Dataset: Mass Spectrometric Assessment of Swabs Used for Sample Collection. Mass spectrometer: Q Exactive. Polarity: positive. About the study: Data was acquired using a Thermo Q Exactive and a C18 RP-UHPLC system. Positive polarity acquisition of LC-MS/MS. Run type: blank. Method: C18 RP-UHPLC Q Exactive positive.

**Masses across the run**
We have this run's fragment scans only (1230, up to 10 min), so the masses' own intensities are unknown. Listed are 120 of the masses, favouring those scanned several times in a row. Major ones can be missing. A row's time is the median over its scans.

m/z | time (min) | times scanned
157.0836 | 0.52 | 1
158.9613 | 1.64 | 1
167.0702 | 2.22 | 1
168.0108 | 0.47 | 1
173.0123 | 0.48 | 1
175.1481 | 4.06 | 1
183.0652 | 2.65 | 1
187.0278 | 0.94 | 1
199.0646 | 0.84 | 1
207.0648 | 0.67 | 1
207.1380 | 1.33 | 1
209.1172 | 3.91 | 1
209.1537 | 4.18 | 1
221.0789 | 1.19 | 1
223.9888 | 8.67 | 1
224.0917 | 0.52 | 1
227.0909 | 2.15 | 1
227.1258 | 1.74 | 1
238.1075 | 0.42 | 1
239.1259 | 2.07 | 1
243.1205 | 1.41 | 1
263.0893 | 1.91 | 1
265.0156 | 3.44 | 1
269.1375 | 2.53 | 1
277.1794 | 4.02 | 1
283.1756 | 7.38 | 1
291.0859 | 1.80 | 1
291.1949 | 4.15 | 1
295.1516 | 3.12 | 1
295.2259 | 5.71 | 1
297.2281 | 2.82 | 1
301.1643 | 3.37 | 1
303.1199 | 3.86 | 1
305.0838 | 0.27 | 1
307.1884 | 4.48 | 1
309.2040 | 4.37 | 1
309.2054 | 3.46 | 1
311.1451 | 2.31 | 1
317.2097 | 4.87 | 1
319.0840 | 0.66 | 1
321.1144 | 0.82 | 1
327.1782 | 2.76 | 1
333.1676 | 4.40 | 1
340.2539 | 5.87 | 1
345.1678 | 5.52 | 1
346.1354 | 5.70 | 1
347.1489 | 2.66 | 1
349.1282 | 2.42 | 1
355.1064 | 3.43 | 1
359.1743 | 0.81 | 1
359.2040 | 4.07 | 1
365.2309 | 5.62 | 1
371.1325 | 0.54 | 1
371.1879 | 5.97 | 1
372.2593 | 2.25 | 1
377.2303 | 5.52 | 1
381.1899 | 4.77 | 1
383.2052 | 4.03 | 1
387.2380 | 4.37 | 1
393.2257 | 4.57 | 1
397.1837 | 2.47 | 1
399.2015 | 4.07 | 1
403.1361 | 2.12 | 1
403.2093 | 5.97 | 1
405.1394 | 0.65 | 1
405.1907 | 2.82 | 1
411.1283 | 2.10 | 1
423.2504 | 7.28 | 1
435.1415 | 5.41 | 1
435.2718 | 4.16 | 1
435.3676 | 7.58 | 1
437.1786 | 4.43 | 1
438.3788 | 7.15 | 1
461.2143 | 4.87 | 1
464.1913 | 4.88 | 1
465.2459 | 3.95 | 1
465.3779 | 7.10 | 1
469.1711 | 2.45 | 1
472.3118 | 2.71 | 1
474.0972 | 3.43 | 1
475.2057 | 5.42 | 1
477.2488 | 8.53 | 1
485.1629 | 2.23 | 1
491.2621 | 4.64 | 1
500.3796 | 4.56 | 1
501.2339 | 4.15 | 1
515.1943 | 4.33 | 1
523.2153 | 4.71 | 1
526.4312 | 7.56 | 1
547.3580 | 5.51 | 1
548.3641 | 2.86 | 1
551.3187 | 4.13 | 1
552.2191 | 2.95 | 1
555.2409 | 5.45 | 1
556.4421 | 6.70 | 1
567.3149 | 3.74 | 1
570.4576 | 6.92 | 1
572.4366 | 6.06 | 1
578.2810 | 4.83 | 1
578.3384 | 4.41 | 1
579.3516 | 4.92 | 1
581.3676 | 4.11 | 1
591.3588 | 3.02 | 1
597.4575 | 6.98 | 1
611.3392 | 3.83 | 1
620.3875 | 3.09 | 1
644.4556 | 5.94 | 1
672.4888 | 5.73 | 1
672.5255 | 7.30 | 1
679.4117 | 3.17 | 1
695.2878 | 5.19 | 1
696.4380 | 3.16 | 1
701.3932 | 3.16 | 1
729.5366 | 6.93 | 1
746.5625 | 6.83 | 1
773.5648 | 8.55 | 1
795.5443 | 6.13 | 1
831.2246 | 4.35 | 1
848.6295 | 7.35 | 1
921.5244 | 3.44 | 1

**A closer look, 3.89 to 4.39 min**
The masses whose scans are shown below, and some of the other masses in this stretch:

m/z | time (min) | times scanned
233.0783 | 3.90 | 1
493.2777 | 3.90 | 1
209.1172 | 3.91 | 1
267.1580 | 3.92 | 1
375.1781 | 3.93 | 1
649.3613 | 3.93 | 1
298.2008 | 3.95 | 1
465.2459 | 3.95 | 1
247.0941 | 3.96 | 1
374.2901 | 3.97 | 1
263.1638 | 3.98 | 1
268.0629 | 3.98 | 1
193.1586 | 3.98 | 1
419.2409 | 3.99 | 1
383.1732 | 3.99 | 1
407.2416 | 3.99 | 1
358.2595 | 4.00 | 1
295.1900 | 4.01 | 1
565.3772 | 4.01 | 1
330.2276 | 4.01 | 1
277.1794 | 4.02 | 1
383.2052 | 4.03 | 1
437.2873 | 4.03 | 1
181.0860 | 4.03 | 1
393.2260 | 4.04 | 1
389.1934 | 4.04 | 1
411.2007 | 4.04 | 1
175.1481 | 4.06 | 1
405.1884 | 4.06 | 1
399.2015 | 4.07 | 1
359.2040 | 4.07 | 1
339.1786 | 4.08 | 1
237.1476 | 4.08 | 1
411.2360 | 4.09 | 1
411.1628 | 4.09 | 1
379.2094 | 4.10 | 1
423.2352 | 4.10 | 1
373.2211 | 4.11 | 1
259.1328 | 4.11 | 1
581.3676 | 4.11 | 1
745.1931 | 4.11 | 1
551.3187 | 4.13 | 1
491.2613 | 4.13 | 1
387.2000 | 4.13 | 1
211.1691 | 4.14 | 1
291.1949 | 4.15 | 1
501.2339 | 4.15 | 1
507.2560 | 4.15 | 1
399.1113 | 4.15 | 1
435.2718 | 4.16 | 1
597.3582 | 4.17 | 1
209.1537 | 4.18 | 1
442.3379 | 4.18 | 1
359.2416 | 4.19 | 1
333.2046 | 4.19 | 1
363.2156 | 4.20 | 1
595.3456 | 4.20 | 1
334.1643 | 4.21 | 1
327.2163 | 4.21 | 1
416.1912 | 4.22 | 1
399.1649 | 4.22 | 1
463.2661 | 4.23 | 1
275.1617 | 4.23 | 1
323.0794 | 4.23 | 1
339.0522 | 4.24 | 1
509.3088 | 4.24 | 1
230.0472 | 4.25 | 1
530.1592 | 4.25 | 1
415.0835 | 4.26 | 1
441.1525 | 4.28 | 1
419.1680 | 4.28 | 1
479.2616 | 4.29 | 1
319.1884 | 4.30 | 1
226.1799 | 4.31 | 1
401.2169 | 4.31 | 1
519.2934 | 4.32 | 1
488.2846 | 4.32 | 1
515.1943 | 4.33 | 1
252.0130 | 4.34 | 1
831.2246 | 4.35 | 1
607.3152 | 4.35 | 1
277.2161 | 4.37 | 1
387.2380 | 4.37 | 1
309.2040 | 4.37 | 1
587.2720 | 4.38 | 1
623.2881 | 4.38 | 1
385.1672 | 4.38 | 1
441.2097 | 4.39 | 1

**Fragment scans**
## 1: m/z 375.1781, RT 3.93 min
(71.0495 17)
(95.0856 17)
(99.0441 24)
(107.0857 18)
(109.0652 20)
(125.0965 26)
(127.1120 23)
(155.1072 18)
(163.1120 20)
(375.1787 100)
Low-mass fragments fit 163.1120 C11H15O+, 155.1072 C9H15O2+, 127.1120 C8H15O+, 125.0965 C8H13O+, 109.0652 C7H9O+, 107.0857 C8H11+, 99.0441 C5H7O2+, 95.0856 C7H11+, 71.0495 C4H7O+. Candidate ion formulas, none certain: C19H28NaO6+ 0.11. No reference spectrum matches.

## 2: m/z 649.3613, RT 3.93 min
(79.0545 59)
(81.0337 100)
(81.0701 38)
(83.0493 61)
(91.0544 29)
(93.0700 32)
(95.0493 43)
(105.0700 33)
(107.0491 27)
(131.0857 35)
Low-mass fragments fit 131.0857 C10H11+, 107.0491 C7H7O+, 105.0700 C8H9+, 95.0493 C6H7O+, 93.0700 C7H9+, 91.0544 C7H7+, 83.0493 C5H7O+, 81.0701 C6H9+, 81.0337 C5H5O+, 79.0545 C6H7+. Possible markers: 91.0544 (benzyl or tropylium). Candidate ion formulas, none certain: C32H57O11S+ 0.16. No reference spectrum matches.

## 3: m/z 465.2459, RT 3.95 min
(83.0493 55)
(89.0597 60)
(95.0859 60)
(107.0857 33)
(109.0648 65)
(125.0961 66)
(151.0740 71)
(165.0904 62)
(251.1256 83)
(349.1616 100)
Low-mass fragments fit 125.0961 C8H13O+, 109.0648 C7H9O+, 107.0857 C8H11+, 95.0859 C7H11+, 89.0597 C4H9O2+, 83.0493 C5H7O+. Possible markers: 89.0597 (polyethylene glycol unit). No formula scored well. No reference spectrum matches.

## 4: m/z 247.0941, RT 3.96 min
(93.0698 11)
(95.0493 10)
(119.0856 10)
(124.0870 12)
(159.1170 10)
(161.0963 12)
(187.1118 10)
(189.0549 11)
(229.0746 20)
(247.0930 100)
Low-mass fragments fit 124.0870 C6H10N3+, 119.0856 C9H11+, 95.0493 C6H7O+, 93.0698 C7H9+. No formula scored well. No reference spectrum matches.

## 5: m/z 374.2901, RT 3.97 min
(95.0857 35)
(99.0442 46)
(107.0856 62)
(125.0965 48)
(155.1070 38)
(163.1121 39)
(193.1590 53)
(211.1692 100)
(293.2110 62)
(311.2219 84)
Candidate ion formulas, none certain: C20H40NO5+ 0.90. Under C20H40NO5+: assigned product ions: 311.2219 C18H31O4+, 293.2110 C18H29O3+, 211.1692 C13H23O2+, 193.1590 C13H21O+, 163.1121 C11H15O+, 155.1070 C9H15O2+, 125.0965 C8H13O+, 107.0856 C8H11+, 99.0442 C5H7O2+, 95.0857 C7H11+. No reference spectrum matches.

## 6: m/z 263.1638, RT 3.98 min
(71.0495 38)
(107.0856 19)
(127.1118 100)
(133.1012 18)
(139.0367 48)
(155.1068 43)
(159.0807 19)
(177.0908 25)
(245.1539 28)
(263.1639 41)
Composition C16H23O3+; not identified further.
Fragment ions: 263.1639 precursor; 245.1539 C16H21O2+ (H2O lost); 177.0908 C11H13O2+ (C5H10O lost); 159.0807 C11H11O+ (C5H12O2 lost); 155.1068 C9H15O2+ (C7H8O lost); 133.1012 C10H13+ (C6H10O3 lost); 127.1118 C8H15O+ (C8H8O2 lost); 107.0856 C8H11+ (C8H12O3 lost); 71.0495 C4H7O+ (C12H16O2 lost)

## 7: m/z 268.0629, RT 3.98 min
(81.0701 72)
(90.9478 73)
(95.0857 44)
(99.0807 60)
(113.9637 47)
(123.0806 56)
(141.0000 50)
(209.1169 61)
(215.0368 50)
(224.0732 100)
Probably not a sample metabolite as such: iron adduct ion, FeC11H18NO3+. A better scan would help confirm this.

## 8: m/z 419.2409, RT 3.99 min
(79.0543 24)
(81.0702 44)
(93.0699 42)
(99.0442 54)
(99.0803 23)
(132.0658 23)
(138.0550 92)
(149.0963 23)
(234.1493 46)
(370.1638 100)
Low-mass fragments fit 149.0963 C10H13O+, 138.0550 C7H8NO2+, 132.0658 C5H10NO3+, 99.0803 C6H11O+, 99.0442 C5H7O2+, 93.0699 C7H9+, 81.0702 C6H9+, 79.0543 C6H7+. No formula scored well. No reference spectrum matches.

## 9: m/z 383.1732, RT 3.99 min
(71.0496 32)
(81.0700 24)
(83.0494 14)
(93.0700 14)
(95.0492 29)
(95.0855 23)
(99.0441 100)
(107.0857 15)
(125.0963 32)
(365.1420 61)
Low-mass fragments fit 125.0963 C8H13O+, 107.0857 C8H11+, 99.0441 C5H7O2+, 95.0855 C7H11+, 95.0492 C6H7O+, 93.0700 C7H9+, 83.0494 C5H7O+, 81.0700 C6H9+, 71.0496 C4H7O+. No formula scored well. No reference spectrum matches.

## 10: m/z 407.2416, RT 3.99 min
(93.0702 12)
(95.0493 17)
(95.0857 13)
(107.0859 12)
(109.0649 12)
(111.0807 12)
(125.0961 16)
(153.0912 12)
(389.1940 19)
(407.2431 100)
Low-mass fragments fit 125.0961 C8H13O+, 111.0807 C7H11O+, 109.0649 C7H9O+, 107.0859 C8H11+, 95.0857 C7H11+, 95.0493 C6H7O+, 93.0702 C7H9+. No formula scored well. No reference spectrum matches.

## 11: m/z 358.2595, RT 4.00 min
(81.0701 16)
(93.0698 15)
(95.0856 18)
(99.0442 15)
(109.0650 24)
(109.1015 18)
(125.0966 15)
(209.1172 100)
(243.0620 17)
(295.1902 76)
Best ion formula, uncertain: C19H36NO5+.
Fragment ions: 295.1902 C17H27O4+; 125.0966 C8H13O+; 109.1015 C8H13+; 109.0650 C7H9O+; 99.0442 C5H7O2+; 95.0856 C7H11+; 93.0698 C7H9+; 81.0701 C6H9+

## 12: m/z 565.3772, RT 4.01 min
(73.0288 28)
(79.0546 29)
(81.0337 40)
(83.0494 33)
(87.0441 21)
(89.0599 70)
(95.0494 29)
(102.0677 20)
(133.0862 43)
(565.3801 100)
Low-mass fragments fit 133.0862 C6H13O3+, 95.0494 C6H7O+, 89.0599 C4H9O2+, 87.0441 C4H7O2+, 83.0494 C5H7O+, 81.0337 C5H5O+, 79.0546 C6H7+, 73.0288 C3H5O2+. Possible markers: 133.0862 (polyethylene glycol unit), 89.0599 (polyethylene glycol unit). No formula scored well. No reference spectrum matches.

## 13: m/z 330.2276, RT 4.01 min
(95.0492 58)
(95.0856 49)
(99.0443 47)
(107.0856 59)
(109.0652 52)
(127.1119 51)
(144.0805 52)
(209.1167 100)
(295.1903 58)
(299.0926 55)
Mass differences fit H2O + NH3 to 295.1903. Candidate ion formulas, none certain: C17H32NO5+ 0.61. Under C17H32NO5+: fragment formulas: 295.1903 C17H27O4+, 144.0805 C10H10N+, 127.1119 C8H15O+, 109.0652 C7H9O+, 107.0856 C8H11+, 99.0443 C5H7O2+, 95.0856 C7H11+, 95.0492 C6H7O+. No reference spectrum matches.

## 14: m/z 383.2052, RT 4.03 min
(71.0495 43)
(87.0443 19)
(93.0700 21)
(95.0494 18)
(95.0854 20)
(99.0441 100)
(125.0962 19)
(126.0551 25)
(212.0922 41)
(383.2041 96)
Low-mass fragments fit 126.0551 C6H8NO2+, 125.0962 C8H13O+, 99.0441 C5H7O2+, 95.0854 C7H11+, 95.0494 C6H7O+, 93.0700 C7H9+, 87.0443 C4H7O2+, 71.0495 C4H7O+. No formula scored well. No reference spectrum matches.

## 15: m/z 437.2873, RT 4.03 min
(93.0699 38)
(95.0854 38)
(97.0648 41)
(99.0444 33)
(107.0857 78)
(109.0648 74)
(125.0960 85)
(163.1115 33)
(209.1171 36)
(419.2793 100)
Low-mass fragments fit 125.0960 C8H13O+, 109.0648 C7H9O+, 107.0857 C8H11+, 99.0444 C5H7O2+, 97.0648 C6H9O+, 95.0854 C7H11+, 93.0699 C7H9+. No formula scored well. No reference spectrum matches.

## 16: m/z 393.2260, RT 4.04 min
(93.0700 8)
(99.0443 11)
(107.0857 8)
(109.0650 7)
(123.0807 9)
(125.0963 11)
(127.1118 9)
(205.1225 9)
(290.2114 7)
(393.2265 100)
Best ion formula, uncertain: C20H34NaO6+.
Fragment ions: 393.2265 precursor; 205.1225 C13H17O2+; 127.1118 C8H15O+; 125.0963 C8H13O+; 123.0807 C8H11O+; 109.0650 C7H9O+; 107.0857 C8H11+; 99.0443 C5H7O2+; 93.0700 C7H9+

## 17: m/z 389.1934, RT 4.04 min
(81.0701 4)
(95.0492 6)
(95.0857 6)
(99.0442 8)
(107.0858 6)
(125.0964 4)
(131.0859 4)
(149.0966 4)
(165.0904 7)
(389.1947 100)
Best ion formula, uncertain: C20H30NaO6+.
Fragment ions: 389.1947 precursor; 165.0904 C10H13O2+; 149.0966 C10H13O+; 131.0859 C10H11+; 125.0964 C8H13O+; 107.0858 C8H11+; 99.0442 C5H7O2+; 95.0857 C7H11+; 95.0492 C6H7O+; 81.0701 C6H9+

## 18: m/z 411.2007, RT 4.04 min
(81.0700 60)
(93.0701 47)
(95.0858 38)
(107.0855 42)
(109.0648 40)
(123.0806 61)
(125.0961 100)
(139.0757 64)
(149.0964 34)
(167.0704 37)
Best ion formula, uncertain: C21H31O8+.
Fragment ions: 167.0704 C9H11O3+; 149.0964 C10H13O+; 139.0757 C8H11O2+; 125.0961 C8H13O+; 123.0806 C8H11O+; 109.0648 C7H9O+; 107.0855 C8H11+; 95.0858 C7H11+; 93.0701 C7H9+; 81.0700 C6H9+

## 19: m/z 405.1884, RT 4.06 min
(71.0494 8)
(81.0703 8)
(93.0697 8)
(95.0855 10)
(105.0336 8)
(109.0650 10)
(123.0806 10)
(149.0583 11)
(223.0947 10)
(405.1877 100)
C20H30NaO7+; most likely C20H30O7 as [M+Na]+. No structure assigned.
Fragment ions: 405.1877 precursor; 223.0947 C10H16NaO4+ (C10H14O3 lost); 149.0583 C7H10NaO2+; 123.0806 C8H11O+; 109.0650 C7H9O+; 105.0336 C7H5O+; 95.0855 C7H11+; 93.0697 C7H9+; 81.0703 C6H9+; 71.0494 C4H7O+

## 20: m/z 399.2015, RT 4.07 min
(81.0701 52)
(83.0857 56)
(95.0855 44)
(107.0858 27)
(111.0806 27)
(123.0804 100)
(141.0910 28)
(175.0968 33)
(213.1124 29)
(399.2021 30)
Best ion formula, uncertain: C20H31O8+.
Fragment ions: 399.2021 precursor; 213.1124 C11H17O4+ (C9H14O4 lost); 175.0968 C8H15O4+; 141.0910 C8H13O2+; 123.0804 C8H11O+; 111.0806 C7H11O+; 107.0858 C8H11+; 95.0855 C7H11+; 83.0857 C6H11+; 81.0701 C6H9+

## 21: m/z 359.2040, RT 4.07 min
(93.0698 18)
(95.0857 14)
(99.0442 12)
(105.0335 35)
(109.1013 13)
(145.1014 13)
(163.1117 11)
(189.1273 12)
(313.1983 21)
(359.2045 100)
Mass differences fit CH2O2 to 313.1983. Low-mass fragments fit 163.1117 C11H15O+, 145.1014 C11H13+, 109.1013 C8H13+, 99.0442 C5H7O2+, 95.0857 C7H11+, 93.0698 C7H9+. Candidate ion formulas, none certain: C22H31O2S+ 0.27; C16H32NaO7+ 0.12. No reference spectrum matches.

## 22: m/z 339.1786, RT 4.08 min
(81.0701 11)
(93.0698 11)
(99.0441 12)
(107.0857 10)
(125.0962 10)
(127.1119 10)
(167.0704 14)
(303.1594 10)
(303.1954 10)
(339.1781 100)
Candidate ion formulas, none certain: C18H27O6+ 0.81. Under C18H27O6+: fragments: 303.1594 C18H23O4+, 167.0704 C9H11O3+, 127.1119 C8H15O+, 125.0962 C8H13O+, 107.0857 C8H11+, 99.0441 C5H7O2+, 93.0698 C7H9+, 81.0701 C6H9+. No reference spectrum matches. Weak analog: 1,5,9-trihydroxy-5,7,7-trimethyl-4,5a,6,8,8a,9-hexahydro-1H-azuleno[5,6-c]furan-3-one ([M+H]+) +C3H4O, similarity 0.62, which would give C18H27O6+.

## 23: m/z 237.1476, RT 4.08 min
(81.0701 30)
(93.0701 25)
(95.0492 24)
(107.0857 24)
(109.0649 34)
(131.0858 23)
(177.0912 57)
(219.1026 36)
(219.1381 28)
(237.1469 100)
Mass differences fit H2O to 219.1381. Low-mass fragments fit 131.0858 C10H11+, 109.0649 C7H9O+, 107.0857 C8H11+, 95.0492 C6H7O+, 93.0701 C7H9+, 81.0701 C6H9+. No formula scored well. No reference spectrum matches.

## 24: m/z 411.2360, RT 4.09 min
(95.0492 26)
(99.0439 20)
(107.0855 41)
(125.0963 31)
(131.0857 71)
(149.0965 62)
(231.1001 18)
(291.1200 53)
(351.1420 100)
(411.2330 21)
Low-mass fragments fit 149.0965 C10H13O+, 131.0857 C10H11+, 125.0963 C8H13O+, 107.0855 C8H11+, 99.0439 C5H7O2+, 95.0492 C6H7O+. No formula scored well. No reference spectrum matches.

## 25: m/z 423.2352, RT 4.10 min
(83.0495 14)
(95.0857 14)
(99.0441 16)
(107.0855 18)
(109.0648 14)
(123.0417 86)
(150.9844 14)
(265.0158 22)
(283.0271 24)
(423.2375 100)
Best ion formula, uncertain: C21H36NaO7+. This spectrum alone may not be enough to confirm it.
Fragment ions: 423.2375 precursor; 123.0417 C5H8NaO2+; 109.0648 C7H9O+; 107.0855 C8H11+; 99.0441 C5H7O2+; 95.0857 C7H11+; 83.0495 C5H7O+

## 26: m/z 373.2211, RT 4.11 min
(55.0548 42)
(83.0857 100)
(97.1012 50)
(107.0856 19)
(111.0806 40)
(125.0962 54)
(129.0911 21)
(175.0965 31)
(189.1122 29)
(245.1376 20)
Best ion formula, uncertain: C19H33O7+.
Fragment ions: 245.1376 C12H21O5+ (C7H12O2 lost); 189.1122 C9H17O4+ (C10H16O3 lost); 175.0965 C8H15O4+ (C11H18O3 lost); 129.0911 C7H13O2+; 125.0962 C8H13O+; 111.0806 C7H11O+; 107.0856 C8H11+; 97.1012 C7H13+; 83.0857 C6H11+; 55.0548 C4H7+

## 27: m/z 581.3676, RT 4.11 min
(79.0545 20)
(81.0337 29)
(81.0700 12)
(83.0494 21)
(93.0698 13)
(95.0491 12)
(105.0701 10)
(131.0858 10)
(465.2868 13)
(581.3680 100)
Candidate ion formulas, none certain: C32H53O9+ 0.84. Under C32H53O9+: peaks explained: 465.2868 C26H41O7+, 131.0858 C10H11+, 105.0701 C8H9+, 95.0491 C6H7O+, 93.0698 C7H9+, 83.0494 C5H7O+, 81.0700 C6H9+, 81.0337 C5H5O+, 79.0545 C6H7+. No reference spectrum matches.

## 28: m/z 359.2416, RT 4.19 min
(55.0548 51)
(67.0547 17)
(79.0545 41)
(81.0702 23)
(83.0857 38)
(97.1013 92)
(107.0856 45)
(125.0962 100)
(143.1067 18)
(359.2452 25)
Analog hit: Bonactin | CCC(O)CC1CCC(C(C)C(=O)OC(C)CC2CCC(C(C)C(=O)O)O2)O1 | [M+H]+ | delta -42.0106 | -C2H2O. 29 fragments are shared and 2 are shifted. Ion C19H35O6+, neutral C19H34O6. The formula is firmer than the structure.
Fragment ions: 359.2452 precursor; 143.1067 C8H15O2+; 125.0962 C8H13O+; 107.0856 C8H11+; 97.1013 C7H13+; 83.0857 C6H11+; 81.0702 C6H9+; 79.0545 C6H7+; 67.0547 C5H7+; 55.0548 C4H7+

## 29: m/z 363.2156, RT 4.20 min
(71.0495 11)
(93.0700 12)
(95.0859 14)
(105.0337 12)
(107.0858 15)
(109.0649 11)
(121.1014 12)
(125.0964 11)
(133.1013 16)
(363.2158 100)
Best ion formula, uncertain: C21H31O5+.
Fragment ions: 363.2158 precursor; 133.1013 C10H13+; 125.0964 C8H13O+; 121.1014 C9H13+; 109.0649 C7H9O+; 107.0858 C8H11+; 105.0337 C7H5O+; 95.0859 C7H11+; 93.0700 C7H9+; 71.0495 C4H7O+

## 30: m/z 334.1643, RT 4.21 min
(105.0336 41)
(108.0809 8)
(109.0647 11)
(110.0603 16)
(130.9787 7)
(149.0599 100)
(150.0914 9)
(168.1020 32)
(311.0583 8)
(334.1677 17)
C18H24NO5+; most likely C18H23NO5 as [M+H]+. No structure assigned.
Fragment ions: 334.1677 precursor; 168.1020 C9H14NO2+ (C9H10O3 lost); 150.0914 C9H12NO+ (C9H12O4 lost); 149.0599 C9H9O2+ (C9H15NO3 lost); 110.0603 C6H8NO+; 109.0647 C7H9O+; 108.0809 C7H10N+; 105.0336 C7H5O+

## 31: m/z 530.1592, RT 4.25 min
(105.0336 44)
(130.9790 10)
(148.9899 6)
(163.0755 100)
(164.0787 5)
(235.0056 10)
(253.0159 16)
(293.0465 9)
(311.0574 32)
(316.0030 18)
Candidate ion formulas, none certain: C25H28N3O8S+ 0.12. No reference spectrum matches.

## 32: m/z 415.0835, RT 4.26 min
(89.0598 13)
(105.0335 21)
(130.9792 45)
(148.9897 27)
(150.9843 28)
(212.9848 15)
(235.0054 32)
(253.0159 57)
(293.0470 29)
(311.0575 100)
Probably not a sample metabolite as such: iron adduct ion, FeC17H26NO5Cl+.

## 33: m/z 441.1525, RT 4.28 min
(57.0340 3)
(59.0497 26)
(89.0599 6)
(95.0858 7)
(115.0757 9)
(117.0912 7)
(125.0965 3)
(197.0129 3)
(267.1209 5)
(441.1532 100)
Best ion formula, uncertain: C22H26NaO8+.
Fragment ions: 441.1532 precursor; 267.1209 C12H20NaO5+ (C10H6O3 lost); 125.0965 C8H13O+; 117.0912 C6H13O2+; 115.0757 C6H11O2+; 95.0858 C7H11+; 89.0599 C4H9O2+; 59.0497 C3H7O+; 57.0340 C3H5O+
Ranked candidates for C22H26O8 [M+Na]+: 10% syringaresinol, COc1cc(C2OCC3C(c4cc(OC)c(O)c(OC)c4)OCC23)cc(OC)c1O; 90% not listed

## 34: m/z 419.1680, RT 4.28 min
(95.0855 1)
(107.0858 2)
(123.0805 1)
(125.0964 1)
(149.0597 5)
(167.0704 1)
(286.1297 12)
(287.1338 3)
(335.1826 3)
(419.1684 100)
Best ion formula, uncertain: C22H27O8+. This ion alone may not settle the call.

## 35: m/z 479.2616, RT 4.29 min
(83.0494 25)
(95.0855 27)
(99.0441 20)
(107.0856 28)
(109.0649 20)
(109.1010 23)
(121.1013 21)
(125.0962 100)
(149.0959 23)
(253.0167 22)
Low-mass fragments fit 125.0962 C8H13O+, 121.1013 C9H13+, 109.1010 C8H13+, 109.0649 C7H9O+, 107.0856 C8H11+, 99.0441 C5H7O2+, 95.0855 C7H11+, 83.0494 C5H7O+. Candidate ion formulas, none certain: C26H39O8+ 0.13; C24H40NaO8+ 0.12. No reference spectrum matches.

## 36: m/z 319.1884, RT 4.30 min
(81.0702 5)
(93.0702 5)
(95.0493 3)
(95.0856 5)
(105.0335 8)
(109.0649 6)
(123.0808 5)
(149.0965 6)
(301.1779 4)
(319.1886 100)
Mass differences fit H2O to 301.1779. Low-mass fragments fit 149.0965 C10H13O+, 123.0808 C8H11O+, 109.0649 C7H9O+, 95.0856 C7H11+, 95.0493 C6H7O+, 93.0702 C7H9+, 81.0702 C6H9+. Candidate ion formulas, none certain: C17H28NaO4+ 0.13. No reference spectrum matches.

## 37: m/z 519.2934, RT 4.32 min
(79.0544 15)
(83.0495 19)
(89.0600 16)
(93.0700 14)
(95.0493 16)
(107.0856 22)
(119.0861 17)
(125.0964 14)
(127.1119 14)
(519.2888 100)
Low-mass fragments fit 127.1119 C8H15O+, 125.0964 C8H13O+, 119.0861 C9H11+, 107.0856 C8H11+, 95.0493 C6H7O+, 93.0700 C7H9+, 89.0600 C4H9O2+, 83.0495 C5H7O+, 79.0544 C6H7+. Possible markers: 89.0600 (polyethylene glycol unit). Candidate ion formulas, none certain: C29H43O8+ 0.37. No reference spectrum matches.

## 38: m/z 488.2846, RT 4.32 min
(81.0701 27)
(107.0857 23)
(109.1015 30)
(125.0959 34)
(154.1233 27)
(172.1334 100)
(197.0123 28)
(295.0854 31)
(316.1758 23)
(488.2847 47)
Low-mass fragments fit 172.1334 C9H18NO2+, 154.1233 C9H16NO+, 109.1015 C8H13+, 107.0857 C8H11+, 81.0701 C6H9+. No formula scored well. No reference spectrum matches.

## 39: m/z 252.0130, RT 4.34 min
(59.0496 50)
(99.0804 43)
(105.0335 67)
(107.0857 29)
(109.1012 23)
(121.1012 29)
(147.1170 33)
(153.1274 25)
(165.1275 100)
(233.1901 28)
No formula scored well. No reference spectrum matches.

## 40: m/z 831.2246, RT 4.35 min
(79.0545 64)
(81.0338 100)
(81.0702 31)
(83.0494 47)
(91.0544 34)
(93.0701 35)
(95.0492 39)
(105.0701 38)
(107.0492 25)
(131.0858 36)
Low-mass fragments fit 131.0858 C10H11+, 107.0492 C7H7O+, 105.0701 C8H9+, 95.0492 C6H7O+, 93.0701 C7H9+, 91.0544 C7H7+, 83.0494 C5H7O+, 81.0702 C6H9+, 81.0338 C5H5O+, 79.0545 C6H7+. Possible markers: 91.0544 (benzyl or tropylium). No formula scored well. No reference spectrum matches.

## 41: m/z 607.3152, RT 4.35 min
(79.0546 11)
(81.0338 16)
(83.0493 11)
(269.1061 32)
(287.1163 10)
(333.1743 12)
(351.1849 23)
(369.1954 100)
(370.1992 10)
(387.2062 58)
Low-mass fragments fit 83.0493 C5H7O+, 81.0338 C5H5O+, 79.0546 C6H7+. Candidate ion formulas, none certain: C29H53O9P2+ 0.39. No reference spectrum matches.

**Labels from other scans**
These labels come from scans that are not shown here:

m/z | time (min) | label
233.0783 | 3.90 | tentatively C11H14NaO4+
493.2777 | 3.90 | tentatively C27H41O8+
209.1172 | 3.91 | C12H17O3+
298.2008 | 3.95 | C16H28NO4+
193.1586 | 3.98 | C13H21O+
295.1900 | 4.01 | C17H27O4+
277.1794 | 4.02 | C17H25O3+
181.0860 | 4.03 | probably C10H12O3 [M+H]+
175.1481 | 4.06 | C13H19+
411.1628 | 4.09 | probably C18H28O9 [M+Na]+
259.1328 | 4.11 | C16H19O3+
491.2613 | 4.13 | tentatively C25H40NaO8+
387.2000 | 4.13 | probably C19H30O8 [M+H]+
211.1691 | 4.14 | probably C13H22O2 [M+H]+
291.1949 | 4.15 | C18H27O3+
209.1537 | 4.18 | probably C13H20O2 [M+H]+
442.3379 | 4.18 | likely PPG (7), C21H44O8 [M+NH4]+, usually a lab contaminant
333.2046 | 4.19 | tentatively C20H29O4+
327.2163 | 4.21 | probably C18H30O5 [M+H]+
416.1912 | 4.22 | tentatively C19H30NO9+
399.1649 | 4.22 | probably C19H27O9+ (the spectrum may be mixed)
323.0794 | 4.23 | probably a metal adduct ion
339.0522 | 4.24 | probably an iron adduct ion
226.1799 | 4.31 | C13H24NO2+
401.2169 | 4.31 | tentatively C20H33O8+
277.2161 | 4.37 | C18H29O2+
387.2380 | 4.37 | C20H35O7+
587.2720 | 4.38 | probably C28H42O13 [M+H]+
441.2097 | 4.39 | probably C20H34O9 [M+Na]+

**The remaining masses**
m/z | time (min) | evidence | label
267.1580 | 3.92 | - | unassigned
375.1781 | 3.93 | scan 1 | unassigned
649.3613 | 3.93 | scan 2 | unassigned
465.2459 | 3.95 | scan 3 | unassigned
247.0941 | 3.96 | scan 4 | unassigned
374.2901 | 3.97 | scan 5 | unassigned
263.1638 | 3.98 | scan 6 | C16H23O3+
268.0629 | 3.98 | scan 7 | probably an iron adduct ion
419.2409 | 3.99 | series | probably an ethoxylated polymer, one of a series with steps of C2H4O
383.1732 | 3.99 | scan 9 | unassigned
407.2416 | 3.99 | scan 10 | unassigned
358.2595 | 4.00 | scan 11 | tentatively C19H36NO5+
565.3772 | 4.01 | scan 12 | unassigned
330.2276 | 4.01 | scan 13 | unassigned
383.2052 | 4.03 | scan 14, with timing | probably [M+H]+ of the molecule that gives 405.1884 (C20H30O7)
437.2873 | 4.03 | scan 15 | unassigned
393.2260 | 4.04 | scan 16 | tentatively C20H34NaO6+
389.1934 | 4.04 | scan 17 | tentatively C20H30NaO6+
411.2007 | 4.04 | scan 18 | tentatively C21H31O8+
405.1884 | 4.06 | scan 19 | probably C20H30O7 [M+Na]+
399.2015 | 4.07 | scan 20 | tentatively C20H31O8+
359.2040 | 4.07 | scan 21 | unassigned
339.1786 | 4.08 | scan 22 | unassigned
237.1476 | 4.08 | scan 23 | unassigned
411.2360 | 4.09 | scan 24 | unassigned
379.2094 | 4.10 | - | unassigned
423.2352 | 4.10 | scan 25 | tentatively C21H36NaO7+
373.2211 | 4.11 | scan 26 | tentatively C19H33O7+
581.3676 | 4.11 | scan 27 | unassigned
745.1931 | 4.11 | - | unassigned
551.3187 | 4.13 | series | probably an ethoxylated polymer, one of a series with steps of C2H4O
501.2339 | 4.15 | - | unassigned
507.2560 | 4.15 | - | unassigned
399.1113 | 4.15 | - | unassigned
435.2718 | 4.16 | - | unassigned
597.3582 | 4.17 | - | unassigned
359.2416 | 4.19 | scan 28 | probably C19H34O6 [M+H]+
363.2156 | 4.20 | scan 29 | tentatively C21H31O5+
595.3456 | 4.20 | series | probably an ethoxylated polymer, one of a series with steps of C2H4O
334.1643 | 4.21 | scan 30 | probably C18H23NO5 [M+H]+
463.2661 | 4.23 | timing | probably [M+K]+ of the molecule that gives 442.3379 (likely PPG (7)), usually a lab contaminant
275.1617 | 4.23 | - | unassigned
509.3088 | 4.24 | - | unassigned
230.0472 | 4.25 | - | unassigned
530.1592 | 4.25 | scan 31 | unassigned
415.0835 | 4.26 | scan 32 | probably an iron adduct ion
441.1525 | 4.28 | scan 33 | tentatively C22H26NaO8+
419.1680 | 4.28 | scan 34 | tentatively C22H27O8+
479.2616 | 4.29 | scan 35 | unassigned
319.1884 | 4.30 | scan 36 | unassigned
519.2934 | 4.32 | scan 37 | unassigned
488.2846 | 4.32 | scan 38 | unassigned
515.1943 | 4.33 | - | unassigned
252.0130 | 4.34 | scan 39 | unassigned
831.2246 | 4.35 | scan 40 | unassigned
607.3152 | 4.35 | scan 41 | unassigned
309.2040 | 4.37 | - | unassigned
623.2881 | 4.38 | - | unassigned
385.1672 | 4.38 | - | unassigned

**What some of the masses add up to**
- At 4.06 min, 2 masses probably come from one molecule, C20H30O7: 405.1884 [M+Na]+ and 383.2052 [M+H]+.
- At 4.18 min, 2 masses probably come from one molecule, likely PPG (7) (C21H44O8), usually a lab contaminant: 442.3379 [M+NH4]+ and 463.2661 [M+K]+.